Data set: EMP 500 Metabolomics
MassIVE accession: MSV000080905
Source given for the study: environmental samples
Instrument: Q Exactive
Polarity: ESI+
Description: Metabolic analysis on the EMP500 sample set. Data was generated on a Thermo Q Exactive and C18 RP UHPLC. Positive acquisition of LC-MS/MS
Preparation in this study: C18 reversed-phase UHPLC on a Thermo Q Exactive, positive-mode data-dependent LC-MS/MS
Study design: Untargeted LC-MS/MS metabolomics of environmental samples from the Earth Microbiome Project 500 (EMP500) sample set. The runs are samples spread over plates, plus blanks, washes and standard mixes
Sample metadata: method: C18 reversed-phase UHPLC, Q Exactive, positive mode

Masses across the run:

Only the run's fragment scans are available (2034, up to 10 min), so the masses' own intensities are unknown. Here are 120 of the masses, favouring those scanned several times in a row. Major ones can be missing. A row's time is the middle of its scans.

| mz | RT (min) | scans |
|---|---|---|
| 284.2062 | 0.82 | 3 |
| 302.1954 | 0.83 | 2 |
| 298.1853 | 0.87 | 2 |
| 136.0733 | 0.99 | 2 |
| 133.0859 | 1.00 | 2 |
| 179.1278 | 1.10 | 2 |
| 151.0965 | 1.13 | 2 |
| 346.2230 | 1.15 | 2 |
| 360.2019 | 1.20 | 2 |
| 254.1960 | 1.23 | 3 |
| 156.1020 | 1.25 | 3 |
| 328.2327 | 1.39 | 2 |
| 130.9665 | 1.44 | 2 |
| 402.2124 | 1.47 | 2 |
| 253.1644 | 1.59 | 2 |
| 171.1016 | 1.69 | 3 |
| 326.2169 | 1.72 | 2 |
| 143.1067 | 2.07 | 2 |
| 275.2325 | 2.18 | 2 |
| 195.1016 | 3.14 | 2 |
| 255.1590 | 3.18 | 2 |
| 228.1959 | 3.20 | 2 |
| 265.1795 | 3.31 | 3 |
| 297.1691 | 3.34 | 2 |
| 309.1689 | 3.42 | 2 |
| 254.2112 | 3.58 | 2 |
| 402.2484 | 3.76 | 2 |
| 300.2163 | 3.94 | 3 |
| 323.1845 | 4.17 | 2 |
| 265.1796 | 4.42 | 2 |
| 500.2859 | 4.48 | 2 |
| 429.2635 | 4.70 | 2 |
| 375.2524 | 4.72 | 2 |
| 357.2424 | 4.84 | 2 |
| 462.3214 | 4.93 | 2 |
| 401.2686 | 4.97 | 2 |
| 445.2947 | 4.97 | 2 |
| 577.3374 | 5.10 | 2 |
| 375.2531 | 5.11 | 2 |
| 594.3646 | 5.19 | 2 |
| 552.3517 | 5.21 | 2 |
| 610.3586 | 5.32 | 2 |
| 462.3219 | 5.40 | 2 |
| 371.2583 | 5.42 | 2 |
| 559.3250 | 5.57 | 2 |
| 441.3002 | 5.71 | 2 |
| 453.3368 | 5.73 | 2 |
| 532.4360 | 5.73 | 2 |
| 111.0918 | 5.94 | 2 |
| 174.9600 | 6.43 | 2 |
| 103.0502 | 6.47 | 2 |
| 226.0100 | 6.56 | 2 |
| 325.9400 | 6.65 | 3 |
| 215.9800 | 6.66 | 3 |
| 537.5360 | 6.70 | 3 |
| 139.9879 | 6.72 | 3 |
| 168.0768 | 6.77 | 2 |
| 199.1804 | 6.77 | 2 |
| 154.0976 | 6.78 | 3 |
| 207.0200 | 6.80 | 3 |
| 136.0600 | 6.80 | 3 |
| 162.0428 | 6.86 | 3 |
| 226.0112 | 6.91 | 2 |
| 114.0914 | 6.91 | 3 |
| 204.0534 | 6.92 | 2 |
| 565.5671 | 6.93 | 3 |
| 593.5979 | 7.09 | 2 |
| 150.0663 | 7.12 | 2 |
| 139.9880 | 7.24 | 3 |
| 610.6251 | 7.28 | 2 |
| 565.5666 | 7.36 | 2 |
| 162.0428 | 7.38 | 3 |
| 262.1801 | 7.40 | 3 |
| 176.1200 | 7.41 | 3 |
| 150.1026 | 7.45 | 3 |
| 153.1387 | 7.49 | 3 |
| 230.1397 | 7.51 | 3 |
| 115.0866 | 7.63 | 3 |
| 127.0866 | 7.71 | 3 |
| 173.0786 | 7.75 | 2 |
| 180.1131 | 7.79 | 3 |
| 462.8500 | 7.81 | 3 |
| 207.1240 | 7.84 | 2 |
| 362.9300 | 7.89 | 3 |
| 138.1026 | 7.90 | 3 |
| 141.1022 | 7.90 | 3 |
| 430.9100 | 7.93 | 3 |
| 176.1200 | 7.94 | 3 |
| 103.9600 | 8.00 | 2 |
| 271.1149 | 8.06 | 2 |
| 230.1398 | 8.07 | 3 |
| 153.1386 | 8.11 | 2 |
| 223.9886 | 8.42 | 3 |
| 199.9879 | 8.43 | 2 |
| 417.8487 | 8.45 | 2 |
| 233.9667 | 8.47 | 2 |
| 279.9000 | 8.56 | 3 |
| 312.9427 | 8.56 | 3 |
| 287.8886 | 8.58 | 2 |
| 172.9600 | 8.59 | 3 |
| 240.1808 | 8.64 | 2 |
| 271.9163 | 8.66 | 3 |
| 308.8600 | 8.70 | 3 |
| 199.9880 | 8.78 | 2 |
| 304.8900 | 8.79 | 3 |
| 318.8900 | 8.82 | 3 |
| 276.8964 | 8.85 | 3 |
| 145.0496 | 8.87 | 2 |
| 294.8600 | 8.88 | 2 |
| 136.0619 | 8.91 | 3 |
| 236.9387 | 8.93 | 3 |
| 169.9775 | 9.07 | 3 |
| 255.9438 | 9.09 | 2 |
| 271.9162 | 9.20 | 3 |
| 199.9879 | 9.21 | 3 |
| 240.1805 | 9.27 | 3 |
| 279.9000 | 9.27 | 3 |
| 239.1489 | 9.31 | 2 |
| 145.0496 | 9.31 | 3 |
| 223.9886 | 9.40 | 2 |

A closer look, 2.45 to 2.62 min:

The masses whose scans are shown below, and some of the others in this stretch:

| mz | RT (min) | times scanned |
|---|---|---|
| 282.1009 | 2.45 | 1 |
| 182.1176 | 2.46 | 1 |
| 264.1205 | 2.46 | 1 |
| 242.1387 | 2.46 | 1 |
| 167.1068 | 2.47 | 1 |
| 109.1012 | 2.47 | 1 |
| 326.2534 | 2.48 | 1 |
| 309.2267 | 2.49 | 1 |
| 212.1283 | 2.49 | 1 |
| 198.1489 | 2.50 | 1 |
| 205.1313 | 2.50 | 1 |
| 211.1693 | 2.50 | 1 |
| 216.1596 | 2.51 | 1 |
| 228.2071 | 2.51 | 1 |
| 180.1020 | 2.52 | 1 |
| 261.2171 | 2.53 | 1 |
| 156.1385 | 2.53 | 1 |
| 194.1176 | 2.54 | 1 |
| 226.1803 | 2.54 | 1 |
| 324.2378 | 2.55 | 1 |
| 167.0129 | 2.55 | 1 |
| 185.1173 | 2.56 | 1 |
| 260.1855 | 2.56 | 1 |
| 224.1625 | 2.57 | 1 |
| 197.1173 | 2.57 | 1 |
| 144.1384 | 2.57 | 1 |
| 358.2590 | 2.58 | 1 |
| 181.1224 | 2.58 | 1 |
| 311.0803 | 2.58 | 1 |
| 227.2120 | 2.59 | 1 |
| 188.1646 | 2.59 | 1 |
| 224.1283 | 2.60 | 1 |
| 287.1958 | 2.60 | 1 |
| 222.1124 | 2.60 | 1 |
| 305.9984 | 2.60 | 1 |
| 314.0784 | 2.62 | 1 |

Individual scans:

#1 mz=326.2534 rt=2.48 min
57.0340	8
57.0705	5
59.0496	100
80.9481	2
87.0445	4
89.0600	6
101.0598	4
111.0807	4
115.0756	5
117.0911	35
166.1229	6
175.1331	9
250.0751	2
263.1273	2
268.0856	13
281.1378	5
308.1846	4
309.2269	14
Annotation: Tentatively PPG (5), CC(O)COC(C)COC(C)COC(C)COC(C)CO (C15H32O6, [M+NH4]+). Estimated probability 0.68.
Possible structures for C15H32O6 [M+NH4]+ (probability): PPG (5), CC(O)COC(C)COC(C)COC(C)COC(C)CO, p=0.68; OCCCOCCCOCCCOCCCOCCCO, p=0.09; CC(O)COCC(C)OC(C)COCC(C)OC(C)CO, p=0.03; not listed, p=0.20
Peak formulas, by exact mass: 57.0340 = C3H5O+; 57.0705 = C4H9+; 59.0496 = C3H7O+; 89.0600 = C4H9O2+; 101.0598 = C5H9O2+; 115.0756 = C6H11O2+; 117.0911 = C6H13O2+; 166.1229 = C10H16NO+; 175.1331 = C9H19O3+; 309.2269 = C15H33O6+ (NH3 lost)

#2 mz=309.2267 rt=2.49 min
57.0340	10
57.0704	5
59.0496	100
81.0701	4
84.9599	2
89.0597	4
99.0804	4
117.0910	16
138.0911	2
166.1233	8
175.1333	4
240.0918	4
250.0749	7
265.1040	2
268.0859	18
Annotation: Appears at about the same time as scan 1, and together they fit one molecule, C15H32O6, as [M+NH4]+ there and [M+H]+ here. The ion is then C15H33O6+.
Possible structures for C15H32O6 [M+H]+ (probability): PPG (5), CC(O)COC(C)COC(C)COC(C)COC(C)CO, p=0.28; CC(O)COCC(C)OC(C)COCC(C)OC(C)CO, p=0.08; CC(O)COC(C)COCC(C)OCC(C)OCC(C)O, p=0.04; OCCCOCCCOCCCOCCCOCCCO, p=0.03; not listed, p=0.57
Peak formulas, by exact mass: 57.0340 = C3H5O+; 57.0704 = C4H9+; 59.0496 = C3H7O+; 89.0597 = C4H9O2+; 117.0910 = C6H13O2+

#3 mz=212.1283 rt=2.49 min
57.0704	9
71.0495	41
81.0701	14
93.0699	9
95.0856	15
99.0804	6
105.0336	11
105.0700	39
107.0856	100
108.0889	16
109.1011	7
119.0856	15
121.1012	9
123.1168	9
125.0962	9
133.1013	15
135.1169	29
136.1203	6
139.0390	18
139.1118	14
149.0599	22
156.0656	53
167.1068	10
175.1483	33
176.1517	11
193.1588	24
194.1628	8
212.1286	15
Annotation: Ion formula probably C11H18NO3+. Estimated probability 0.89.
Peak formulas, by exact mass: 57.0704 = C4H9+; 71.0495 = C4H7O+; 81.0701 = C6H9+; 93.0699 = C7H9+; 95.0856 = C7H11+; 99.0804 = C6H11O+; 105.0336 = C7H5O+; 105.0700 = C8H9+; 107.0856 = C8H11+; 109.1011 = C8H13+; 119.0856 = C9H11+ (C2H7NO3 lost); 121.1012 = C9H13+ (C2H5NO3 lost); 123.1168 = C9H15+ (C2H3NO3 lost); 125.0962 = C8H13O+ (C3H5NO2 lost); 133.1013 = C10H13+ (CH5NO3 lost); 135.1169 = C10H15+ (CH3NO3 lost); 139.0390 = C7H7O3+ (C4H11N lost); 139.1118 = C9H15O+ (C2H3NO2 lost); 149.0599 = C9H9O2+; 156.0656 = C7H10NO3+ (C4H8 lost); 167.1068 = C10H15O2+ (CH3NO lost); 212.1286 = precursor

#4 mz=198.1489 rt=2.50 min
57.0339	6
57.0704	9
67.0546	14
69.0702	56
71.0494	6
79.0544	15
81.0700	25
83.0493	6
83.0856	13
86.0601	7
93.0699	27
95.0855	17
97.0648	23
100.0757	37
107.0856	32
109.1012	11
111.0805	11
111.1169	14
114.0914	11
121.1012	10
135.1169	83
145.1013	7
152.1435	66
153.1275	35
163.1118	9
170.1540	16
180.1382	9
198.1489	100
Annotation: Composition C11H20NO2+; not identified further. Estimated probability 1.00.
Peak formulas, by exact mass: 57.0339 = C3H5O+; 57.0704 = C4H9+; 67.0546 = C5H7+; 69.0702 = C5H9+; 71.0494 = C4H7O+; 79.0544 = C6H7+; 81.0700 = C6H9+; 83.0493 = C5H7O+; 83.0856 = C6H11+; 86.0601 = C4H8NO+; 93.0699 = C7H9+; 95.0855 = C7H11+; 97.0648 = C6H9O+; 100.0757 = C5H10NO+ (C6H10O lost); 107.0856 = C8H11+ (C3H9NO2 lost); 109.1012 = C8H13+ (C3H7NO2 lost); 111.0805 = C7H11O+ (C4H9NO lost); 111.1169 = C8H15+ (C3H5NO2 lost); 114.0914 = C6H12NO+ (C5H8O lost); 121.1012 = C9H13+ (C2H7NO2 lost); 135.1169 = C10H15+ (CH5NO2 lost); 145.1013 = C11H13+ (2 H2O + NH3 lost); 152.1435 = C10H18N+ (CH2O2 lost); 153.1275 = C10H17O+ (CH3NO lost); 163.1118 = C11H15O+ (H2O + NH3 lost); 170.1540 = C10H20NO+ (CO lost); 180.1382 = C11H18NO+ (H2O lost); 198.1489 = precursor

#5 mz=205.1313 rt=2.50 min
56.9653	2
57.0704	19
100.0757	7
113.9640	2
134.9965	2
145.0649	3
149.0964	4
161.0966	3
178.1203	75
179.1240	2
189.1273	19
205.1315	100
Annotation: Composition C10H18N2NaO+; not identified further. Estimated probability 0.94.
Peak formulas, by exact mass: 57.0704 = C4H9+; 100.0757 = C5H10NO+; 149.0964 = C10H13O+; 178.1203 = C9H17NNaO+ (HCN lost); 205.1315 = precursor

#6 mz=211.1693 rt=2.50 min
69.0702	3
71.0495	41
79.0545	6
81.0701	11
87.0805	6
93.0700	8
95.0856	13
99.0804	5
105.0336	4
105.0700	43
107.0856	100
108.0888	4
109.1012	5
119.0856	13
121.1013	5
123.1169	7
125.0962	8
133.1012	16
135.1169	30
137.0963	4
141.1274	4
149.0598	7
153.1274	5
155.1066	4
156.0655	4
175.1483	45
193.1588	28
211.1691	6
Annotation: Ion C13H23O2+, likely [M+H]+ of C13H22O2; structure open. Estimated probability 0.90.
Possible structures for C13H22O2 [M+H]+ (probability): CC(=O)CCC=C(C)CCC(=O)C(C)C (in silico), p=0.09; C=C1CCC(O)C(C)(C)C1CCC(C)=O, p=0.07; 4-(4-hydroxy-2,6,6-trimethylcyclohexen-1-yl)butan-2-one, CC(=O)CCC1=C(C)CC(O)CC1(C)C, p=0.04; not listed, p=0.80
Peak formulas, by exact mass: 71.0495 = C4H7O+; 79.0545 = C6H7+; 81.0701 = C6H9+; 87.0805 = C5H11O+; 93.0700 = C7H9+; 95.0856 = C7H11+; 99.0804 = C6H11O+; 105.0700 = C8H9+; 107.0856 = C8H11+; 109.1012 = C8H13+; 121.1013 = C9H13+ (C4H10O2 lost); 123.1169 = C9H15+ (C4H8O2 lost); 125.0962 = C8H13O+ (C5H10O lost); 133.1012 = C10H13+; 135.1169 = C10H15+ (C3H8O2 lost); 153.1274 = C10H17O+ (C3H6O lost); 175.1483 = C13H19+ (2 H2O lost); 193.1588 = C13H21O+ (H2O lost); 211.1691 = precursor

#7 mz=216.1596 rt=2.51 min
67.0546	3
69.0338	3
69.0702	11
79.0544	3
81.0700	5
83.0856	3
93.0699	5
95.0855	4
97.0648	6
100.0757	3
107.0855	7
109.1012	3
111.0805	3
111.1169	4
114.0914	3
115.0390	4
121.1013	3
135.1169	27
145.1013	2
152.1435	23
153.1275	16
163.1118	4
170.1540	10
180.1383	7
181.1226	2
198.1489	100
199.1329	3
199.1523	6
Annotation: Ion C11H22NO3+, likely [M+H]+ of C11H21NO3; structure open. Estimated probability 0.99.
Possible structures for C11H21NO3 [M+H]+ (probability): 11-amino-11-oxoundecanoic acid, NC(=O)CCCCCCCCCC(=O)O (in silico), p=0.19; 11-amino-2-oxoundecanoic acid, NCCCCCCCCCC(=O)C(=O)O, p=0.03; not listed, p=0.78
Peak formulas, by exact mass: 69.0702 = C5H9+; 81.0700 = C6H9+; 93.0699 = C7H9+; 95.0855 = C7H11+; 97.0648 = C6H9O+; 107.0855 = C8H11+; 115.0390 = C5H7O3+; 135.1169 = C10H15+; 152.1435 = C10H18N+ (CH2O2 + H2O lost); 153.1275 = C10H17O+ (CH5NO2 lost); 163.1118 = C11H15O+ (2 H2O + NH3 lost); 170.1540 = C10H20NO+ (CH2O2 lost); 180.1383 = C11H18NO+ (2 H2O lost); 198.1489 = C11H20NO2+ (H2O lost)

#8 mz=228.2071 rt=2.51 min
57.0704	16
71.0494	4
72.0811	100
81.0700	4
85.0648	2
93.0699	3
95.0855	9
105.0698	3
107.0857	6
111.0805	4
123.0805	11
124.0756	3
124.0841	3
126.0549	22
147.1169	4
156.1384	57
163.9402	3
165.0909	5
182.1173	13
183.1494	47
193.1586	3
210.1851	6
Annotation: Composition C12H26N3O+; not identified further. Estimated probability 0.92.
Peak formulas, by exact mass: 57.0704 = C4H9+; 72.0811 = C4H10N+; 81.0700 = C6H9+; 95.0855 = C7H11+; 107.0857 = C8H11+; 123.0805 = C8H11O+; 156.1384 = C9H18NO+ (C3H8N2 lost); 183.1494 = C10H19N2O+ (C2H7N lost)

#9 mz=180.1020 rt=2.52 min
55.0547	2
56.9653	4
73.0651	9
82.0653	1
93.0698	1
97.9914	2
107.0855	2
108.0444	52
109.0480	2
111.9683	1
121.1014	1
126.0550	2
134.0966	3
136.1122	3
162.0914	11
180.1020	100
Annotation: Composition C10H14NO2+; not identified further. Estimated probability 1.00.
Peak formulas, by exact mass: 73.0651 = C4H9O+; 108.0444 = C6H6NO+ (C4H8O lost); 126.0550 = C6H8NO2+ (C4H6 lost); 134.0966 = C9H12N+ (CH2O2 lost); 136.1122 = C9H14N+ (CO2 lost); 162.0914 = C10H12NO+ (H2O lost); 180.1020 = precursor

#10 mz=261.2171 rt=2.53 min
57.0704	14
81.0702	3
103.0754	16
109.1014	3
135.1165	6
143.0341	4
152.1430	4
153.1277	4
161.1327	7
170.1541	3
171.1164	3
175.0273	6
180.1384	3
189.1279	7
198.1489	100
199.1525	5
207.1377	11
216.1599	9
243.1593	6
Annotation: Fragments with one fitting formula: 57.0704 C4H9+. Formula candidates: C13H29N2O3+, score 0.17.

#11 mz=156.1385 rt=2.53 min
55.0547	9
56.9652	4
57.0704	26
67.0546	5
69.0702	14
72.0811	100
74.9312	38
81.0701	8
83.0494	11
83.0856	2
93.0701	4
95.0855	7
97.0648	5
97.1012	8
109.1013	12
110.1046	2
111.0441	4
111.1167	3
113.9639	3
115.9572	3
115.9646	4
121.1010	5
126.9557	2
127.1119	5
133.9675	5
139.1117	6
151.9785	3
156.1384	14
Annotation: Composition C9H18NO+; not identified further. Estimated probability 0.99.
Possible structures (probability): Imagabalin, CCCC(C)CC(N)CC(=O)O as [M+H-H2O]+, p=0.25; 3-methyl-N-(2-methylprop-2-enyl)butanamide, C=C(C)CNC(=O)CC(C)C as [M+H]+, p=0.05; not listed, p=0.70
Peak formulas, by exact mass: 55.0547 = C4H7+; 57.0704 = C4H9+ (C5H9NO lost); 67.0546 = C5H7+ (C4H11NO lost); 69.0702 = C5H9+ (C4H9NO lost); 72.0811 = C4H10N+ (C5H8O lost); 81.0701 = C6H9+ (C3H9NO lost); 83.0494 = C5H7O+ (C4H11N lost); 95.0855 = C7H11+ (C2H7NO lost); 97.0648 = C6H9O+ (C3H9N lost); 97.1012 = C7H13+ (C2H5NO lost); 109.1013 = C8H13+ (CH5NO lost); 121.1010 = C9H13+ (H2O + NH3 lost); 127.1119 = C8H15O+ (CH3N lost); 139.1117 = C9H15O+ (NH3 lost); 156.1384 = precursor

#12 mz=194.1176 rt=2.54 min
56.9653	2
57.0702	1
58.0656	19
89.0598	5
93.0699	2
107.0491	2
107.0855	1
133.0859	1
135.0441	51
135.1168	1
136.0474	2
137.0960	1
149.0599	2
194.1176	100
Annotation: Composition C11H16NO2+; not identified further. Estimated probability 1.00.
Possible structures for C11H16NO2 [M]+ (probability): (4-carboxyphenyl)methyl-trimethylazanium, C[N+](C)(C)Cc1ccc(C(=O)O)cc1, p=0.15; not listed, p=0.85
Peak formulas, by exact mass: 58.0656 = C3H8N+; 107.0491 = C7H7O+ (C4H9NO lost); 135.0441 = C8H7O2+ (C3H9N lost); 194.1176 = precursor

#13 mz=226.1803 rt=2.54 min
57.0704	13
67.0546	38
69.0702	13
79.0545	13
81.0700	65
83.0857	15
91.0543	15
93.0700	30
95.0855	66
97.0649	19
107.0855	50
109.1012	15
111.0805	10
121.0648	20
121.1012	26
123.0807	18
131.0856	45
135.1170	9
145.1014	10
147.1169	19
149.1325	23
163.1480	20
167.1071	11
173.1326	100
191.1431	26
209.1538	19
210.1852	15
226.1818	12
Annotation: Composition C13H24NO2+; not identified further. Estimated probability 1.00.
Peak formulas, by exact mass: 57.0704 = C4H9+; 67.0546 = C5H7+; 69.0702 = C5H9+; 79.0545 = C6H7+; 81.0700 = C6H9+; 83.0857 = C6H11+; 91.0543 = C7H7+; 93.0700 = C7H9+; 95.0855 = C7H11+; 97.0649 = C6H9O+; 107.0855 = C8H11+; 109.1012 = C8H13+; 111.0805 = C7H11O+; 121.0648 = C8H9O+; 121.1012 = C9H13+; 123.0807 = C8H11O+; 131.0856 = C10H11+; 135.1170 = C10H15+ (C3H9NO2 lost); 145.1014 = C11H13+; 147.1169 = C11H15+; 149.1325 = C11H17+ (C2H7NO2 lost); 163.1480 = C12H19+ (CH5NO2 lost); 167.1071 = C10H15O2+ (C3H9N lost); 173.1326 = C13H17+ (2 H2O + NH3 lost); 191.1431 = C13H19O+ (H2O + NH3 lost); 209.1538 = C13H21O2+ (NH3 lost); 226.1818 = precursor

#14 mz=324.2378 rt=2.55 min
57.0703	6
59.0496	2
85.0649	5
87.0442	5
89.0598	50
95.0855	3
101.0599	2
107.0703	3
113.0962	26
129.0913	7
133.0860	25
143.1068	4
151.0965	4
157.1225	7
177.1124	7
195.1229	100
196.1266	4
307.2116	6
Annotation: Ion C15H34NO6+, likely [M+NH4]+ of C15H30O6; structure open. Estimated probability 0.98.
Peak formulas, by exact mass: 57.0703 = C4H9+; 85.0649 = C5H9O+; 87.0442 = C4H7O2+; 89.0598 = C4H9O2+; 113.0962 = C7H13O+; 129.0913 = C7H13O2+; 133.0860 = C6H13O3+; 143.1068 = C8H15O2+; 151.0965 = C6H15O4+; 157.1225 = C9H17O2+; 177.1124 = C8H17O4+; 195.1229 = C8H19O5+; 307.2116 = C15H31O6+ (NH3 lost)

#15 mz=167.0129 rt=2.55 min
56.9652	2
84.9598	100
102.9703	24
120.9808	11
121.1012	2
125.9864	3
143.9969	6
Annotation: Reads as inorganic or metal-containing ion. Estimated probability 0.80.

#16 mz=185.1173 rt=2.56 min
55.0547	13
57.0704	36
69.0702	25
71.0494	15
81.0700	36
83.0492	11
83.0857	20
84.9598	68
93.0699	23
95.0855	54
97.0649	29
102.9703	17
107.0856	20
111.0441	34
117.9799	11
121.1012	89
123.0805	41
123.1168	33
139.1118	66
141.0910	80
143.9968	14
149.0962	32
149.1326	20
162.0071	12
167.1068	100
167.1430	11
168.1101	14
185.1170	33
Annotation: Ion C10H17O3+, likely [M+H]+ of C10H16O3; structure open. Estimated probability 0.72.
Peak formulas, by exact mass: 55.0547 = C4H7+; 57.0704 = C4H9+; 69.0702 = C5H9+; 71.0494 = C4H7O+; 81.0700 = C6H9+; 83.0492 = C5H7O+; 83.0857 = C6H11+; 93.0699 = C7H9+ (C3H8O3 lost); 95.0855 = C7H11+ (C3H6O3 lost); 97.0649 = C6H9O+ (C4H8O2 lost); 107.0856 = C8H11+ (C2H6O3 lost); 111.0441 = C6H7O2+ (C4H10O lost); 121.1012 = C9H13+ (CH2O2 + H2O lost); 123.0805 = C8H11O+ (C2H6O2 lost); 123.1168 = C9H15+ (CH2O3 lost); 139.1118 = C9H15O+ (CH2O2 lost); 141.0910 = C8H13O2+ (C2H4O lost); 149.0962 = C10H13O+ (2 H2O lost); 167.1068 = C10H15O2+ (H2O lost); 185.1170 = precursor

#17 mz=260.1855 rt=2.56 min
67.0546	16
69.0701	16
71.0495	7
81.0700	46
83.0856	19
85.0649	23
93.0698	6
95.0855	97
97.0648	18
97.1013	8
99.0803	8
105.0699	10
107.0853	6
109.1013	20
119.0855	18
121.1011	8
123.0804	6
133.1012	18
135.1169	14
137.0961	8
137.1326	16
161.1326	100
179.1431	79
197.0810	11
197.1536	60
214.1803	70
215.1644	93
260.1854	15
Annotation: Composition C13H26NO4+; not identified further. Estimated probability 0.99.
Peak formulas, by exact mass: 67.0546 = C5H7+; 69.0701 = C5H9+; 71.0495 = C4H7O+; 81.0700 = C6H9+; 83.0856 = C6H11+; 85.0649 = C5H9O+; 93.0698 = C7H9+; 95.0855 = C7H11+; 97.0648 = C6H9O+; 97.1013 = C7H13+; 99.0803 = C6H11O+; 105.0699 = C8H9+; 107.0853 = C8H11+; 109.1013 = C8H13+; 119.0855 = C9H11+; 121.1011 = C9H13+; 123.0804 = C8H11O+; 133.1012 = C10H13+; 135.1169 = C10H15+; 137.0961 = C9H13O+; 137.1326 = C10H17+; 161.1326 = C12H17+; 179.1431 = C12H19O+; 197.1536 = C12H21O2+ (CH5NO2 lost); 214.1803 = C12H24NO2+ (CH2O2 lost); 215.1644 = C12H23O3+ (CH3NO lost); 260.1854 = precursor

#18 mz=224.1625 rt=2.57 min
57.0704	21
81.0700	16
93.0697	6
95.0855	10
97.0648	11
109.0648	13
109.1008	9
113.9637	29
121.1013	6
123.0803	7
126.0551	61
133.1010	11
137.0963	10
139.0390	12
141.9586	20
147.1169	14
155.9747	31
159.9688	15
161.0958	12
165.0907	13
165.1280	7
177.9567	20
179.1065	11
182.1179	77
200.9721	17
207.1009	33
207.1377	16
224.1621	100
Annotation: Composition C11H23NNaO2+; not identified further. Another ion of the same compound would help confirm this.

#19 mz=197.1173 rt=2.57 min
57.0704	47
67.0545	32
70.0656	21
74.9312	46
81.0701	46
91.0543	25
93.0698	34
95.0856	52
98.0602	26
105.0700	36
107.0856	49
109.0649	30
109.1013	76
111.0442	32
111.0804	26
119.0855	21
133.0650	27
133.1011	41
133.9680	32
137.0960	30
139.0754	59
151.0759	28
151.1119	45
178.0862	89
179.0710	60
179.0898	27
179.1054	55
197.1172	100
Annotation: Precursor loses CH2O2 to 151.1119, C2H6O to 151.0759, C2H4O2 to 137.0960, CH2O2 + H2O to 133.1011. Fragments with one fitting formula: 133.1011 C10H13+, 119.0855 C9H11+, 109.1013 C8H13+, 107.0856 C8H11+, 105.0700 C8H9+, 95.0856 C7H11+, 93.0698 C7H9+, 91.0543 C7H7+, 81.0701 C6H9+, 67.0545 C5H7+, 57.0704 C4H9+. Often a marker: 91.0543 (benzyl or tropylium); isomers are possible.

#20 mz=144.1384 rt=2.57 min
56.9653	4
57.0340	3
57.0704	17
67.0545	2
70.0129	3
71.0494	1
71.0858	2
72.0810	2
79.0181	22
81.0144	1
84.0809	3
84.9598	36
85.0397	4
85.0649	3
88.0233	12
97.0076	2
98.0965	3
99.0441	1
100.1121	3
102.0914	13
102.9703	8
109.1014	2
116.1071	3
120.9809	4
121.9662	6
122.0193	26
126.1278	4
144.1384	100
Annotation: Ion C8H18NO+, likely [M+H]+ of C8H17NO; structure open.

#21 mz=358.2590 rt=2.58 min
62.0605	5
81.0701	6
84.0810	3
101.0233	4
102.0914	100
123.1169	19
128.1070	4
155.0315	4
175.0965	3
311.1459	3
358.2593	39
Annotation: Ion formula probably C19H36NO5+. Estimated probability 0.61.
Possible structures for C19H35NO5 [M+H]+ (probability): CCCCOC(=O)CCC(=O)OC1CC(C)(C)N(CCO)C(C)(C)C1 (in silico), p=0.12; not listed, p=0.88
Peak formulas, by exact mass: 62.0605 = C2H8NO+; 81.0701 = C6H9+; 101.0233 = C4H5O3+; 102.0914 = C5H12NO+; 123.1169 = C9H15+; 358.2593 = precursor

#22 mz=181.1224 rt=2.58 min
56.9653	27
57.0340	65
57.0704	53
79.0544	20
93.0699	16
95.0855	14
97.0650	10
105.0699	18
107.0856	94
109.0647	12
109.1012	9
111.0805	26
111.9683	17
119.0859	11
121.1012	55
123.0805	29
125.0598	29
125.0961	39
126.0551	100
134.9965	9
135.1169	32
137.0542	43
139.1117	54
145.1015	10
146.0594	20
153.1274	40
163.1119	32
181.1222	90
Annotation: Ion C11H17O2+, likely [M+H]+ of C11H16O2; structure open. Estimated probability 0.84.
Possible structures for C11H16O2 [M+H]+ (probability): Dihydroactinidiolide, CC1(C)CCCC2(C)OC(=O)C=C12, p=0.12; not listed, p=0.88
Peak formulas, by exact mass: 57.0340 = C3H5O+; 57.0704 = C4H9+; 79.0544 = C6H7+; 93.0699 = C7H9+ (C4H8O2 lost); 95.0855 = C7H11+ (C4H6O2 lost); 97.0650 = C6H9O+ (C5H8O lost); 105.0699 = C8H9+ (C3H8O2 lost); 107.0856 = C8H11+ (C3H6O2 lost); 109.0647 = C7H9O+ (C4H8O lost); 109.1012 = C8H13+ (C3H4O2 lost); 111.0805 = C7H11O+ (C4H6O lost); 119.0859 = C9H11+ (C2H6O2 lost); 121.1012 = C9H13+ (C2H4O2 lost); 123.0805 = C8H11O+ (C3H6O lost); 125.0598 = C7H9O2+ (C4H8 lost); 125.0961 = C8H13O+ (C3H4O lost); 135.1169 = C10H15+ (CH2O2 lost); 139.1117 = C9H15O+ (C2H2O lost); 145.1015 = C11H13+ (2 H2O lost); 153.1274 = C10H17O+ (CO lost); 163.1119 = C11H15O+ (H2O lost); 181.1222 = precursor

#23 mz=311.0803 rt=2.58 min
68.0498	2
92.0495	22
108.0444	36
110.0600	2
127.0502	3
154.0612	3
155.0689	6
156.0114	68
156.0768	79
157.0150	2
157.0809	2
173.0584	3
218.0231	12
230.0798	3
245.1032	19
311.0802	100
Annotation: [M+H]+, C12H14N4O4S, COc1cc(NS(=O)(=O)c2ccc(N)cc2)nc(OC)n1, Sulfadimethoxine [level 2] Could also be Sulfadoxine (COc1ncnc(NS(=O)(=O)c2ccc(N)cc2)c1OC).
Peak formulas, by exact mass: 92.0495 = C6H6N+; 108.0444 = C6H6NO+; 110.0600 = C6H8NO+; 127.0502 = C5H7N2O2+; 154.0612 = C6H8N3O2+; 156.0114 = C6H6NO2S+; 156.0768 = C6H10N3O2+; 218.0231 = C6H8N3O4S+ (C6H7N lost); 245.1032 = C12H13N4O2+ (H2O2S lost); 311.0802 = precursor

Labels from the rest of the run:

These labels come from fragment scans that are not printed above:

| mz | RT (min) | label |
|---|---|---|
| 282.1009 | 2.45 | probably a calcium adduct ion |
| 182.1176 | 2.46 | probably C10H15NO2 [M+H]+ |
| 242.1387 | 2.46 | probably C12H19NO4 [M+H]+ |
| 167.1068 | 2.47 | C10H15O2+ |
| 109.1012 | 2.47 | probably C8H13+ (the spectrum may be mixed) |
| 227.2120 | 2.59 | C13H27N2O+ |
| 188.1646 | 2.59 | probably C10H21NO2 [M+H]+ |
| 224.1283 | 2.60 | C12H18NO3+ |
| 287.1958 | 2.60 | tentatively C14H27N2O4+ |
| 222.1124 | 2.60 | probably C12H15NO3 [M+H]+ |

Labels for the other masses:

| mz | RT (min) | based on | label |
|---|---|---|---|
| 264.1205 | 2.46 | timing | probably [M+Na]+ of the molecule that gives 242.1387 (C12H19NO4) |
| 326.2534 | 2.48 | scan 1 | tentatively PPG (5), C15H32O6 [M+NH4]+, usually a lab contaminant |
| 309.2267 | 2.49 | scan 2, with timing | probably [M+H]+ of the molecule that gives 326.2534 (tentatively PPG (5)), usually a lab contaminant |
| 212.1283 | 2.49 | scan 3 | tentatively C11H18NO3+ |
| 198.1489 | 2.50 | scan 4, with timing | probably [M+H-H2O]+ of the molecule that gives 216.1596 (C11H21NO3) |
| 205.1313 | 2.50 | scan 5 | C10H18N2NaO+ |
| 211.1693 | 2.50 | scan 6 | probably C13H22O2 [M+H]+ |
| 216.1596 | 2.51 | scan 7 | probably C11H21NO3 [M+H]+ |
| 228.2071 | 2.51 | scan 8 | C12H26N3O+ |
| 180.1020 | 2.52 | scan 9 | C10H14NO2+ |
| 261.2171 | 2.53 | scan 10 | no label |
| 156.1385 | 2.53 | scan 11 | C9H18NO+ |
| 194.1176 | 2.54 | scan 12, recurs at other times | C11H16NO2+ (perhaps background, or a peak's tail) |
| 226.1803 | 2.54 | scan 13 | C13H24NO2+ |
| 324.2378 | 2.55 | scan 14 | probably C15H30O6 [M+NH4]+ |
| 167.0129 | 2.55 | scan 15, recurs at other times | probably an inorganic or metal-containing ion (perhaps background, or a peak's tail) |
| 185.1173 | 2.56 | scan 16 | probably C10H16O3 [M+H]+ |
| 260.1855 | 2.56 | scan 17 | C13H26NO4+ |
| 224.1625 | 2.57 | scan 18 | probably C11H23NNaO2+ |
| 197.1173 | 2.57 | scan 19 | no label |
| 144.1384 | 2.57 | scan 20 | probably C8H17NO [M+H]+ |
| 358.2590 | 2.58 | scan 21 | tentatively C19H36NO5+ |
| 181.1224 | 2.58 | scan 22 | probably C11H16O2 [M+H]+ |
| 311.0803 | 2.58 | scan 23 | putatively Sulfadimethoxine or an isomer, C12H14N4O4S [M+H]+, often an added standard |
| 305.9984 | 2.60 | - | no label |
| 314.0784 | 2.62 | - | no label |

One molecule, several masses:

- At 2.46 min, 2 masses probably come from one molecule, C12H19NO4: 242.1387 [M+H]+ and 264.1205 [M+Na]+.
- At 2.48 min, 2 masses probably come from one molecule, tentatively PPG (5) (C15H32O6), usually a lab contaminant: 326.2534 [M+NH4]+ and 309.2267 [M+H]+.
- At 2.51 min, 2 masses probably come from one molecule, C11H21NO3: 216.1596 [M+H]+ and 198.1489 [M+H-H2O]+.